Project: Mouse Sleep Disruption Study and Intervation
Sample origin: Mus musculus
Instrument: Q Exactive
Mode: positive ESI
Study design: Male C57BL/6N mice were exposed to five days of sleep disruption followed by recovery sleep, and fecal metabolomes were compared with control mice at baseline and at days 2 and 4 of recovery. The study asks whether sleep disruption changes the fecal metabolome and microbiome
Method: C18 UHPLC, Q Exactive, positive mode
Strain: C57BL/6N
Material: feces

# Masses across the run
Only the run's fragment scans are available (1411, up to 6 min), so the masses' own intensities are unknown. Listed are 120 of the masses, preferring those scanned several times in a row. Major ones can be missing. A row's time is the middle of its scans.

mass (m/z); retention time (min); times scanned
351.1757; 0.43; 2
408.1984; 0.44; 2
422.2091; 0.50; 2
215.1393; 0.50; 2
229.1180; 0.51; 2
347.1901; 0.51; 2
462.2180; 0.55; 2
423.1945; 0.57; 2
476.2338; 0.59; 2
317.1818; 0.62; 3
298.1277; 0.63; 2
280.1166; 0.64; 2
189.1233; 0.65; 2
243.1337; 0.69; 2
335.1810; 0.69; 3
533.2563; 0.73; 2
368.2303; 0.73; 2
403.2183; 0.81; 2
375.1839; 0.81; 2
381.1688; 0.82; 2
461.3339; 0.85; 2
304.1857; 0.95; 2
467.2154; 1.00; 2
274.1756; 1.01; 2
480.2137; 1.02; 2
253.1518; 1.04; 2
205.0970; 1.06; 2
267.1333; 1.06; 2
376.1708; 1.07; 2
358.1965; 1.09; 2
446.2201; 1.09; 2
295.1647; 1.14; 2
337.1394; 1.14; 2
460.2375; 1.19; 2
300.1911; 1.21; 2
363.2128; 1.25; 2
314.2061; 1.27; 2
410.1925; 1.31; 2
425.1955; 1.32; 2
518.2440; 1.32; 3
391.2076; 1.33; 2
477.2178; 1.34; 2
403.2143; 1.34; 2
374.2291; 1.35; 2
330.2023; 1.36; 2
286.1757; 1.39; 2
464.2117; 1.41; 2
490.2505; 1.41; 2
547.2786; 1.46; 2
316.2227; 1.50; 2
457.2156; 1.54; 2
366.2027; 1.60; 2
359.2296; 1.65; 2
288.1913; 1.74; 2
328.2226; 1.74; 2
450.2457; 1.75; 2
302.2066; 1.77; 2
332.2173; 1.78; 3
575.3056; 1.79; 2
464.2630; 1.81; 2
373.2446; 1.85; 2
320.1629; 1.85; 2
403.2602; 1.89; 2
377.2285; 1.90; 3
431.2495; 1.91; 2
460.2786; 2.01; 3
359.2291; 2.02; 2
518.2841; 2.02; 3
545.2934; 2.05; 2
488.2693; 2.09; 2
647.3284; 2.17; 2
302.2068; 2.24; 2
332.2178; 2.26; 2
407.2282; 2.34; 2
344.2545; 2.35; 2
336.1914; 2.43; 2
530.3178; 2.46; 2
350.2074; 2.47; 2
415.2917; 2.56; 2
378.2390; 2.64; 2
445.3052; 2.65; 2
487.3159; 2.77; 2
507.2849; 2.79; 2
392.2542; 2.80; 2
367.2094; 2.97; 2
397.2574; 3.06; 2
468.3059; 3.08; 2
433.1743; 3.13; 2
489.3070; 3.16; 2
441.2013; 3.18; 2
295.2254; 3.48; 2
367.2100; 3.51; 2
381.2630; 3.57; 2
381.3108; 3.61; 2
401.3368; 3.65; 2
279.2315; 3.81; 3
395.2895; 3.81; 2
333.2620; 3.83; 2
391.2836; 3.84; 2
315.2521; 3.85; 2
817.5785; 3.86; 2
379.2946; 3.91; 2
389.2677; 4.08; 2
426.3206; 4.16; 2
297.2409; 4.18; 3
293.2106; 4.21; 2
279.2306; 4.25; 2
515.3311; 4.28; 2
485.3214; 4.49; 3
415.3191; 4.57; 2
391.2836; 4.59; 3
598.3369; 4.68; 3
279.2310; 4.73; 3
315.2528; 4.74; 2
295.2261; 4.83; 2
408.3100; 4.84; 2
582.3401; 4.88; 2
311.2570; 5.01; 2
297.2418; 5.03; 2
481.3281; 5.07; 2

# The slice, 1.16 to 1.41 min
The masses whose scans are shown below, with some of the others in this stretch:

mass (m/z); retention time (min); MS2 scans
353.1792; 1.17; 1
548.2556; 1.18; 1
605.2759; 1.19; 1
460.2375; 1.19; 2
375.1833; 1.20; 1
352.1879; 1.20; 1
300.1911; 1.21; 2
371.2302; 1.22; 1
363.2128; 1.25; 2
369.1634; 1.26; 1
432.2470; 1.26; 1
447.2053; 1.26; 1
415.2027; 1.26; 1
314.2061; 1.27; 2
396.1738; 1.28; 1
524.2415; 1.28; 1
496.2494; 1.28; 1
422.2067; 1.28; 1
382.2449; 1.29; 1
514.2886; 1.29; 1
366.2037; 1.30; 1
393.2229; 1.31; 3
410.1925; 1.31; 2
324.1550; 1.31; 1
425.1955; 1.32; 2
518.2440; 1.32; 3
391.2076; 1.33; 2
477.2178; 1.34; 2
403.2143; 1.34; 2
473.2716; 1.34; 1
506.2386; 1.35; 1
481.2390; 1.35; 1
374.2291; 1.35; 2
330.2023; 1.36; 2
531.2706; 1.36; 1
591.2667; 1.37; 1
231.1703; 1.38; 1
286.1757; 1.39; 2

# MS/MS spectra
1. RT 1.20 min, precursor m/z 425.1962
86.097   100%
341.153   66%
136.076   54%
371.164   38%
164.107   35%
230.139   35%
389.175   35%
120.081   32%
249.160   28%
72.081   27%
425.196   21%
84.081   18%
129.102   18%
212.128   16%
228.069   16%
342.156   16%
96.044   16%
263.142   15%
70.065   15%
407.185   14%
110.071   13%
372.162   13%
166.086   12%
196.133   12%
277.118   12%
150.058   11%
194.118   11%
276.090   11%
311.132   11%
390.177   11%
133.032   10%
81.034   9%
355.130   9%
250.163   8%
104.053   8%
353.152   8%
Best ion formula, uncertain: C17H30N4NaO7+. This ion alone may not settle the call. Estimated probability 0.51.
Peaks: 425.196: C17H30N4NaO7+ precursor; 311.132: C11H20N4NaO5+; 249.160: C14H21N2O2+; 230.139: C11H20NO4+; 212.128: C11H18NO3+; 196.133: C11H18NO2+; 194.118: C11H16NO2+; 166.086: C9H12NO2+; 164.107: C10H14NO+; 136.076: C8H10NO+; 110.071: C5H8N3+; 96.044: C5H6NO+; 86.097: C5H12N+; 84.081: C5H10N+; 81.034: C5H5O+; 72.081: C4H10N+; 70.065: C4H8N+

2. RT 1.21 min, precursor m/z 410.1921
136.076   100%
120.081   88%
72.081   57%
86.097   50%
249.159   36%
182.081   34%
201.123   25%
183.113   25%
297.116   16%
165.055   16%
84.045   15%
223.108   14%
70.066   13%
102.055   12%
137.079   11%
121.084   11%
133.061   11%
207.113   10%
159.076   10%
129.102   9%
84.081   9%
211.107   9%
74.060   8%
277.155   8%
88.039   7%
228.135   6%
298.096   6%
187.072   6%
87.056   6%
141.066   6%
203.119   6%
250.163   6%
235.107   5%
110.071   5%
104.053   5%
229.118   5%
[M+H]+ of C19H27N3O7; a weak lead is Glu-Val-Tyr, CC(C)C(NC(=O)C(N)CCC(=O)O)C(=O)NC(Cc1ccc(O)cc1)C(=O)O or something close to it. Estimated probability 0.60. Likely class: Polypeptides. A better scan would help confirm this.
Peaks: 277.155: C15H21N2O3+; 249.159: C14H21N2O2+; 235.107: C12H15N2O3+; 229.118: C10H17N2O4+; 228.135: C10H18N3O3+; 223.108: C11H15N2O3+; 211.107: C10H15N2O3+; 207.113: C11H15N2O2+; 203.119: C12H15N2O+; 201.123: C9H17N2O3+; 187.072: C7H11N2O4+; 183.113: C9H15N2O2+; 182.081: C9H12NO3+; 165.055: C9H9O3+; 159.076: C6H11N2O3+; 141.066: C6H9N2O2+; 136.076: C8H10NO+; 133.061: C4H9N2O3+; 110.071: C5H8N3+; 102.055: C4H8NO2+; 88.039: C3H6NO2+; 87.056: C3H7N2O+; 86.097: C5H12N+; 84.081: C5H10N+; 84.045: C4H6NO+; 74.060: C3H8NO+; 72.081: C4H10N+; 70.066: C4H8N+

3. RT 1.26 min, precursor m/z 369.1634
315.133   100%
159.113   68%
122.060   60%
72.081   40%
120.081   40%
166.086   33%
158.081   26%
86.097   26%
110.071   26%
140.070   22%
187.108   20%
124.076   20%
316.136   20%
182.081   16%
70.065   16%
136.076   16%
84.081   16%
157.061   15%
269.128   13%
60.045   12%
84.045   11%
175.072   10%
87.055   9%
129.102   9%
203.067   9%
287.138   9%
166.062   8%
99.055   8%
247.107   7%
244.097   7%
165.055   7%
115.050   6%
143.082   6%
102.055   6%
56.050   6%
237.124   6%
Mass differences fit 3 H2O to 315.133, C8H13NO5 to 166.086. Low-mass fragments fit 102.055 C4H8NO2+, 99.055 C4H7N2O+, 87.055 C3H7N2O+, 86.097 C5H12N+, 84.081 C5H10N+, 84.045 C4H6NO+, 72.081 C4H10N+, 70.065 C4H8N+, 60.045 C2H6NO+, 56.050 C3H6N+. Formula candidates: C17H25N2O7+, score 0.10. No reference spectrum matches.

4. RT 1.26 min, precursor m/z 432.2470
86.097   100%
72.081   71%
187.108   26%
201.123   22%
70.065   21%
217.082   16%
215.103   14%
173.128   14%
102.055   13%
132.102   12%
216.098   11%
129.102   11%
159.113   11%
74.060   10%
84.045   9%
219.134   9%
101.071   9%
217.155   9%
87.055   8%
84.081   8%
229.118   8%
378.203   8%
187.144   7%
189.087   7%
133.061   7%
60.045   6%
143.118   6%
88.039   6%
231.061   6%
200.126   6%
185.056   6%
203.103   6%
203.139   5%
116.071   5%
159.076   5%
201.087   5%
Likely formula C18H33N5O7 ([M+H]+, ion C18H34N5O7+). A better scan would help confirm this. Estimated probability 0.75.
Peaks: 231.061: C8H11N2O6+; 229.118: C10H17N2O4+; 219.134: C9H19N2O4+; 217.155: C10H21N2O3+; 217.082: C8H13N2O5+; 216.098: C8H14N3O4+; 215.103: C9H15N2O4+; 203.139: C9H19N2O3+; 203.103: C8H15N2O4+; 201.123: C9H17N2O3+; 201.087: C8H13N2O4+; 189.087: C7H13N2O4+; 187.144: C9H19N2O2+; 187.108: C8H15N2O3+; 185.056: C7H9N2O4+; 173.128: C8H17N2O2+; 159.113: C7H15N2O2+; 159.076: C6H11N2O3+; 143.118: C7H15N2O+; 133.061: C4H9N2O3+; 132.102: C6H14NO2+; 116.071: C5H10NO2+; 102.055: C4H8NO2+; 101.071: C4H9N2O+; 88.039: C3H6NO2+; 87.055: C3H7N2O+; 86.097: C5H12N+; 84.081: C5H10N+; 84.045: C4H6NO+; 74.060: C3H8NO+; 72.081: C4H10N+; 70.065: C4H8N+; 60.045: C2H6NO+

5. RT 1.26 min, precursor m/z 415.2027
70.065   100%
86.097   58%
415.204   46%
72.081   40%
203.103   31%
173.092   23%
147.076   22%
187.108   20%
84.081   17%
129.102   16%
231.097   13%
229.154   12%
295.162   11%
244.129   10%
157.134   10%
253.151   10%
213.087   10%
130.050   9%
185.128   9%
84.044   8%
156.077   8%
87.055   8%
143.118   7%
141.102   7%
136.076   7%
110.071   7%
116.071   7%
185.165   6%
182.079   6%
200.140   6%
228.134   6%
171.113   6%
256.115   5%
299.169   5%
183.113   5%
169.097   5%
Mass differences fit C6H10O5 to 253.151. Low-mass fragments fit 130.050 C5H8NO3+, 116.071 C5H10NO2+, 87.055 C3H7N2O+, 86.097 C5H12N+, 84.081 C5H10N+, 84.044 C4H6NO+, 72.081 C4H10N+, 70.065 C4H8N+. Formula: undetermined. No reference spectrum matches.

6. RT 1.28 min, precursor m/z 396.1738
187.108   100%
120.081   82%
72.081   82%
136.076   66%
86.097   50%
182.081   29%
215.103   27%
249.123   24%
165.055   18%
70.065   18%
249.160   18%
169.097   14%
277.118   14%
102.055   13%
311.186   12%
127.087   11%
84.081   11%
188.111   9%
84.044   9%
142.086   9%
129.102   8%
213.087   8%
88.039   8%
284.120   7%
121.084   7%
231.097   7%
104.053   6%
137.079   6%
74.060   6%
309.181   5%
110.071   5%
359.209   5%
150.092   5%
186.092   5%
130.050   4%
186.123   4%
Likely formula C18H25N3O7 ([M+H]+, ion C18H26N3O7+). A better scan would help confirm this. Estimated probability 0.86.
Peaks: 309.181: C16H25N2O4+ loss of C2HNO3; 277.118: C14H17N2O4+; 249.160: C14H21N2O2+; 249.123: C13H17N2O3+; 231.097: C9H15N2O5+; 215.103: C9H15N2O4+; 213.087: C9H13N2O4+; 187.108: C8H15N2O3+; 186.123: C8H16N3O2+; 186.092: C12H12NO+; 182.081: C9H12NO3+; 169.097: C8H13N2O2+; 165.055: C9H9O3+; 150.092: C9H12NO+; 142.086: C7H12NO2+; 136.076: C8H10NO+; 130.050: C5H8NO3+; 127.087: C6H11N2O+; 110.071: C5H8N3+; 102.055: C4H8NO2+; 88.039: C3H6NO2+; 86.097: C5H12N+; 84.081: C5H10N+; 84.044: C4H6NO+; 74.060: C3H8NO+; 72.081: C4H10N+; 70.065: C4H8N+
Chance of each structure for C18H25N3O7 [M+H]+: Val-Asp-Tyr, CC(C)C(N)C(=O)NC(CC(=O)O)C(=O)NC(Cc1ccc(O)cc1)C(=O)O (39%); not listed (61%)

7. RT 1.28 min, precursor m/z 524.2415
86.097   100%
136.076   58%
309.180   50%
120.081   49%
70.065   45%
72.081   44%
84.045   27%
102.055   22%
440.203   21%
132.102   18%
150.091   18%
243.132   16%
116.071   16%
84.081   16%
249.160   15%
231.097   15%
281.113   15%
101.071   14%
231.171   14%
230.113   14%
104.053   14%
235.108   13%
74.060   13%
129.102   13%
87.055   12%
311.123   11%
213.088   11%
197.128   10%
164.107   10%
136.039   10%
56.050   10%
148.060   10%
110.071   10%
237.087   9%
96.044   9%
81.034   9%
Low-mass fragments fit 116.071 C5H10NO2+, 102.055 C4H8NO2+, 101.071 C4H9N2O+, 87.055 C3H7N2O+, 86.097 C5H12N+, 84.081 C5H10N+, 84.045 C4H6NO+, 74.060 C3H8NO+, 72.081 C4H10N+, 70.065 C4H8N+, 56.050 C3H6N+. Formula: undetermined. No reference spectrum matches.

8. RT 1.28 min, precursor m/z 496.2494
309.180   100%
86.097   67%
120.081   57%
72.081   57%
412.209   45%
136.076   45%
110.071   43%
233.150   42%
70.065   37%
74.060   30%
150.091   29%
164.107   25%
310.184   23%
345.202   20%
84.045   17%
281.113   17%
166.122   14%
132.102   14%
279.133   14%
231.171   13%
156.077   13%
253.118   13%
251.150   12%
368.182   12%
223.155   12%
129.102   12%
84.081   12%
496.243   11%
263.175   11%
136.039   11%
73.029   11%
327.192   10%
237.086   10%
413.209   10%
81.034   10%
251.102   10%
Low-mass fragments fit 86.097 C5H12N+, 84.081 C5H10N+, 84.045 C4H6NO+, 74.060 C3H8NO+, 73.029 C3H5O2+, 72.081 C4H10N+, 70.065 C4H8N+. Formula candidates: C20H38N3O11+, score 0.09. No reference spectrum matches.

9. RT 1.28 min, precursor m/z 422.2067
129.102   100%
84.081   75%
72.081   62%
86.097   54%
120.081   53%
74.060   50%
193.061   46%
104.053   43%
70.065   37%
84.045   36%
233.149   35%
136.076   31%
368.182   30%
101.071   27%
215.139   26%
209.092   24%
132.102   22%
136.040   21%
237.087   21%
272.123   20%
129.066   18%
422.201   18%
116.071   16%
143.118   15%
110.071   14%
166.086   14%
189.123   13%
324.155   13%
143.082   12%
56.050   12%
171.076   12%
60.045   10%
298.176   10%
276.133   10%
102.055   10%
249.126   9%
Low-mass fragments fit 116.071 C5H10NO2+, 102.055 C4H8NO2+, 101.071 C4H9N2O+, 86.097 C5H12N+, 84.081 C5H10N+, 84.045 C4H6NO+, 74.060 C3H8NO+, 72.081 C4H10N+, 70.065 C4H8N+, 60.045 C2H6NO+, 56.050 C3H6N+. Formula: undetermined. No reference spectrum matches.

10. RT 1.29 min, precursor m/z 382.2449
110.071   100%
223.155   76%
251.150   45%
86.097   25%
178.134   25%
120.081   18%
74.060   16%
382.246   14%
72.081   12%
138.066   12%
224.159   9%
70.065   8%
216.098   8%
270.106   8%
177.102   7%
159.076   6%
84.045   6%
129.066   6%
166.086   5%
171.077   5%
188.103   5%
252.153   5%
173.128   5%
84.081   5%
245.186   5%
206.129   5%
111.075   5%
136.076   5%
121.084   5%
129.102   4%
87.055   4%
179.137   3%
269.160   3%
[M+H]+ of C18H31N5O4; a weak lead is CCC(C)C(NC(=O)C(Cc1cnc[nH]1)NC(=O)C(N)CC(C)C)C(=O)O or something close to it. Estimated probability 0.52. Likely class: Polypeptides.
Peaks: 382.246: C18H32N5O4+ precursor; 251.150: C12H19N4O2+; 245.186: C12H25N2O3+; 223.155: C11H19N4O+; 216.098: C8H14N3O4+; 206.129: C11H16N3O+; 188.103: C7H14N3O3+; 178.134: C10H16N3+; 177.102: C10H13N2O+; 173.128: C8H17N2O2+; 171.077: C7H11N2O3+; 166.086: C9H12NO2+; 159.076: C6H11N2O3+; 138.066: C6H8N3O+; 136.076: C8H10NO+; 129.066: C5H9N2O2+; 110.071: C5H8N3+; 86.097: C5H12N+; 84.081: C5H10N+; 84.045: C4H6NO+; 74.060: C3H8NO+; 72.081: C4H10N+; 70.065: C4H8N+

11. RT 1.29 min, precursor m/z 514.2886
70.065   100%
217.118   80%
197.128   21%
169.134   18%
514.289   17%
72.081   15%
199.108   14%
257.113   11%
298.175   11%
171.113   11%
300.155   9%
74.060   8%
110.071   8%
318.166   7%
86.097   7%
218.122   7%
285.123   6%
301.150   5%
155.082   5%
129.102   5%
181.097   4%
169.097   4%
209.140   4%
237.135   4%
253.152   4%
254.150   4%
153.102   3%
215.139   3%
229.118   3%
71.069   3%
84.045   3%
Likely formula C23H39N5O8 ([M+H]+, ion C23H40N5O8+). Estimated probability 0.91. Likely class: Peptidomimetics. A better scan would help confirm this.
Peaks: 514.289: C23H40N5O8+ precursor; 318.166: C13H24N3O6+; 301.150: C12H21N4O5+; 300.155: C13H22N3O5+; 298.175: C14H24N3O4+; 257.113: C11H17N2O5+; 217.118: C9H17N2O4+; 209.140: C10H17N4O+; 199.108: C9H15N2O3+; 197.128: C10H17N2O2+; 181.097: C9H13N2O2+; 171.113: C8H15N2O2+; 169.134: C9H17N2O+; 169.097: C8H13N2O2+; 155.082: C7H11N2O2+; 110.071: C5H8N3+; 86.097: C5H12N+; 74.060: C3H8NO+; 72.081: C4H10N+; 70.065: C4H8N+
Chance of each structure for C23H39N5O8 [M+H]+: CC(C)C(N)C(=O)N1CCCC1C(=O)NC(C(=O)N1CCCC1C(=O)NC(C(=O)O)C(C)O)C(C)O (in silico) (17%); not listed (83%)

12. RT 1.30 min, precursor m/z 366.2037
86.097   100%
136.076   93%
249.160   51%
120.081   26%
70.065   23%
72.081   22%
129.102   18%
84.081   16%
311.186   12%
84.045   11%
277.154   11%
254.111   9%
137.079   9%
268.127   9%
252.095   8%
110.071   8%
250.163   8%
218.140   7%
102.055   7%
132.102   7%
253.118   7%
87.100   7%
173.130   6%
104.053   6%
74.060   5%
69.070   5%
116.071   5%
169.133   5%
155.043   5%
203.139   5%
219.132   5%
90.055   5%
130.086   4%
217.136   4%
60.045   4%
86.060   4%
[M+H]+ of C18H27N3O5; a weak lead is Tyr-Ile-Ala, CCC(C)C(NC(=O)C(N)Cc1ccc(O)cc1)C(=O)NC(C)C(=O)O or something close to it. Estimated probability 0.51.
Peaks: 311.186: C17H27O5+ loss of CHN3; 277.154: C15H21N2O3+ loss of C3H7NO2; 268.127: C12H18N3O4+ loss of C6H10O; 253.118: C12H17N2O4+; 249.160: C14H21N2O2+; 219.132: C9H19N2O4+; 218.140: C10H20NO4+; 203.139: C9H19N2O3+; 169.133: C9H17N2O+; 136.076: C8H10NO+; 132.102: C6H14NO2+; 130.086: C6H12NO2+; 116.071: C5H10NO2+; 110.071: C5H8N3+; 102.055: C4H8NO2+; 90.055: C3H8NO2+; 86.097: C5H12N+; 84.081: C5H10N+; 84.045: C4H6NO+; 74.060: C3H8NO+; 72.081: C4H10N+; 70.065: C4H8N+; 69.070: C5H9+; 60.045: C2H6NO+

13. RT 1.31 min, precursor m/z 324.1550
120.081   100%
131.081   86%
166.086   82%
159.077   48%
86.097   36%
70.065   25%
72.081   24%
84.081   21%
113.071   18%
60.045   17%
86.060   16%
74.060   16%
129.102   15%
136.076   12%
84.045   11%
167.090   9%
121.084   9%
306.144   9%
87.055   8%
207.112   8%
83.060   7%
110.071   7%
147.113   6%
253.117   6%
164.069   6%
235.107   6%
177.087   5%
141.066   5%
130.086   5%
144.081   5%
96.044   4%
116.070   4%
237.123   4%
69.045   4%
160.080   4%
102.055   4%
[M+H]+ of C15H21N3O5; probably Ala-Ser-Phe, CC(N)C(=O)NC(CO)C(=O)NC(Cc1ccccc1)C(=O)O or a near isomer. Estimated probability 0.75. Likely class: Polypeptides.
Peaks: 306.144: C15H20N3O4+ loss of H2O; 253.117: C12H17N2O4+ loss of C3H5NO; 237.123: C12H17N2O3+ loss of C3H5NO2; 235.107: C12H15N2O3+ loss of C3H7NO2; 207.112: C11H15N2O2+; 177.087: C6H13N2O4+; 166.086: C9H12NO2+; 164.069: C9H10NO2+; 159.077: C6H11N2O3+; 147.113: C6H15N2O2+; 144.081: C10H10N+; 141.066: C6H9N2O2+; 136.076: C8H10NO+; 131.081: C5H11N2O2+; 130.086: C6H12NO2+; 116.070: C5H10NO2+; 113.071: C5H9N2O+; 110.071: C5H8N3+; 96.044: C5H6NO+; 87.055: C3H7N2O+; 86.097: C5H12N+; 86.060: C4H8NO+; 84.081: C5H10N+; 84.045: C4H6NO+; 83.060: C4H7N2+; 74.060: C3H8NO+; 72.081: C4H10N+; 70.065: C4H8N+; 69.045: C3H5N2+; 60.045: C2H6NO+

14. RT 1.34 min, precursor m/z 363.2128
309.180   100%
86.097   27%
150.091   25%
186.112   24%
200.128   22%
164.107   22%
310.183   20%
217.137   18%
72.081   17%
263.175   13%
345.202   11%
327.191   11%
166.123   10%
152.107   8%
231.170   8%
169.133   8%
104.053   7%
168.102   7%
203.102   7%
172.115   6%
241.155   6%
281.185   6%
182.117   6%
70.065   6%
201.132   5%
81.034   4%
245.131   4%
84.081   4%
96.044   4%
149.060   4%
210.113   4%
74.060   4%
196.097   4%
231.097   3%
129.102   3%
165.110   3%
Likely formula C16H30N2O7 ([M+H]+, ion C16H31N2O7+). Estimated probability 0.83.
Peaks: 345.202: C16H29N2O6+ loss of H2O; 327.191: C16H27N2O5+ loss of 2 H2O; 309.180: C16H25N2O4+ loss of 3 H2O; 281.185: C15H25N2O3+; 263.175: C15H23N2O2+; 241.155: C12H21N2O3+; 231.170: C11H23N2O3+; 203.102: C8H15N2O4+; 200.128: C10H18NO3+; 186.112: C9H16NO3+; 182.117: C10H16NO2+; 169.133: C9H17N2O+; 168.102: C9H14NO2+; 166.123: C10H16NO+; 164.107: C10H14NO+; 152.107: C9H14NO+; 150.091: C9H12NO+; 149.060: C9H9O2+; 96.044: C5H6NO+; 86.097: C5H12N+; 84.081: C5H10N+; 81.034: C5H5O+; 72.081: C4H10N+; 70.065: C4H8N+

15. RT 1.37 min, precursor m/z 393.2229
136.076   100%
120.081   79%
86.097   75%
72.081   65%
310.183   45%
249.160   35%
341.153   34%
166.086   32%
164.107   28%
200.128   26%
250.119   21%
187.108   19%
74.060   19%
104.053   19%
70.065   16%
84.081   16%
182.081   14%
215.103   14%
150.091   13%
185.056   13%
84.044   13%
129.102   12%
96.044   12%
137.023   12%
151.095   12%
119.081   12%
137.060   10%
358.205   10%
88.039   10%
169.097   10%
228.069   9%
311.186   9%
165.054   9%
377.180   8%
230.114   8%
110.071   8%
Best ion formula, uncertain: C17H33N2O8+. A better scan would help confirm this. Estimated probability 0.72.
Peaks: 310.183: C13H28NO7+ loss of C4H5NO; 249.160: C14H21N2O2+; 215.103: C9H15N2O4+; 200.128: C10H18NO3+; 187.108: C8H15N2O3+; 185.056: C7H9N2O4+; 182.081: C9H12NO3+; 169.097: C8H13N2O2+; 166.086: C9H12NO2+; 165.054: C9H9O3+; 164.107: C10H14NO+; 150.091: C9H12NO+; 137.060: C8H9O2+; 137.023: C7H5O3+; 136.076: C8H10NO+; 119.081: C4H11N2O2+; 96.044: C5H6NO+; 88.039: C3H6NO2+; 86.097: C5H12N+; 84.081: C5H10N+; 84.044: C4H6NO+; 74.060: C3H8NO+; 72.081: C4H10N+; 70.065: C4H8N+

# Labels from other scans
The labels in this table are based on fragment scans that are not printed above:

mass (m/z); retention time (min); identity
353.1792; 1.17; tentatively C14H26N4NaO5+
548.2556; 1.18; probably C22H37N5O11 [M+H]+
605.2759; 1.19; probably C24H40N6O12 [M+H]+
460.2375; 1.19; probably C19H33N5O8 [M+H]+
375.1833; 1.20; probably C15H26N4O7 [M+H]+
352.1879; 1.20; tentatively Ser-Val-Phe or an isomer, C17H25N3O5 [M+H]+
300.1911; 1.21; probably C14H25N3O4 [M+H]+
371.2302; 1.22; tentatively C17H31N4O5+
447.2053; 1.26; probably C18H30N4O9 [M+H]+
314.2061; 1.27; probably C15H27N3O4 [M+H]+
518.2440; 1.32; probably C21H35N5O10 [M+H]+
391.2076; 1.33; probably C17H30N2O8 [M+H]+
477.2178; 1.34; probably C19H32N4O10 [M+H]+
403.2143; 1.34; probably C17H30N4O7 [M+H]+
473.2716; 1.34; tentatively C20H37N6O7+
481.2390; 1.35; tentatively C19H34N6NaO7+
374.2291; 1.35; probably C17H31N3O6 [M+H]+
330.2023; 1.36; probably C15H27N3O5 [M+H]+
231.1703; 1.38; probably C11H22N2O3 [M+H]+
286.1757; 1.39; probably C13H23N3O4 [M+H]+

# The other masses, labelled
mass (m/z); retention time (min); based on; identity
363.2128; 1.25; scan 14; probably C16H30N2O7 [M+H]+
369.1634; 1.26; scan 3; unknown
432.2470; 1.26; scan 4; probably C18H33N5O7 [M+H]+
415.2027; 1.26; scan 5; unknown
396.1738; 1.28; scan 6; probably C18H25N3O7 [M+H]+
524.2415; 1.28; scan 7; unknown
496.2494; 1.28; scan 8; unknown
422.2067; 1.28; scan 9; unknown
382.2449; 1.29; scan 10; tentatively CCC(C)C(NC(=O)C(Cc1cnc[nH]1)NC(=O)C(N)CC(C)C)C(=O)O or an isomer, C18H31N5O4 [M+H]+
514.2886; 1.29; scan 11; probably C23H39N5O8 [M+H]+
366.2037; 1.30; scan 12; tentatively Tyr-Ile-Ala or an isomer, C18H27N3O5 [M+H]+
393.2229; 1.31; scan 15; tentatively C17H33N2O8+
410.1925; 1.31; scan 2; tentatively Glu-Val-Tyr or an isomer, C19H27N3O7 [M+H]+
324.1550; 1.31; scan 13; likely Ala-Ser-Phe or an isomer, C15H21N3O5 [M+H]+
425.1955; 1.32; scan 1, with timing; probably [M+Na]+ of the molecule that gives 403.2143 (C17H30N4O7)
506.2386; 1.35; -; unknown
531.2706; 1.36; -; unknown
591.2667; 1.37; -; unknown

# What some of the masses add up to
- At 1.34 min, 2 masses probably come from one molecule, C17H30N4O7: 403.2143 [M+H]+ and 425.1955 [M+Na]+.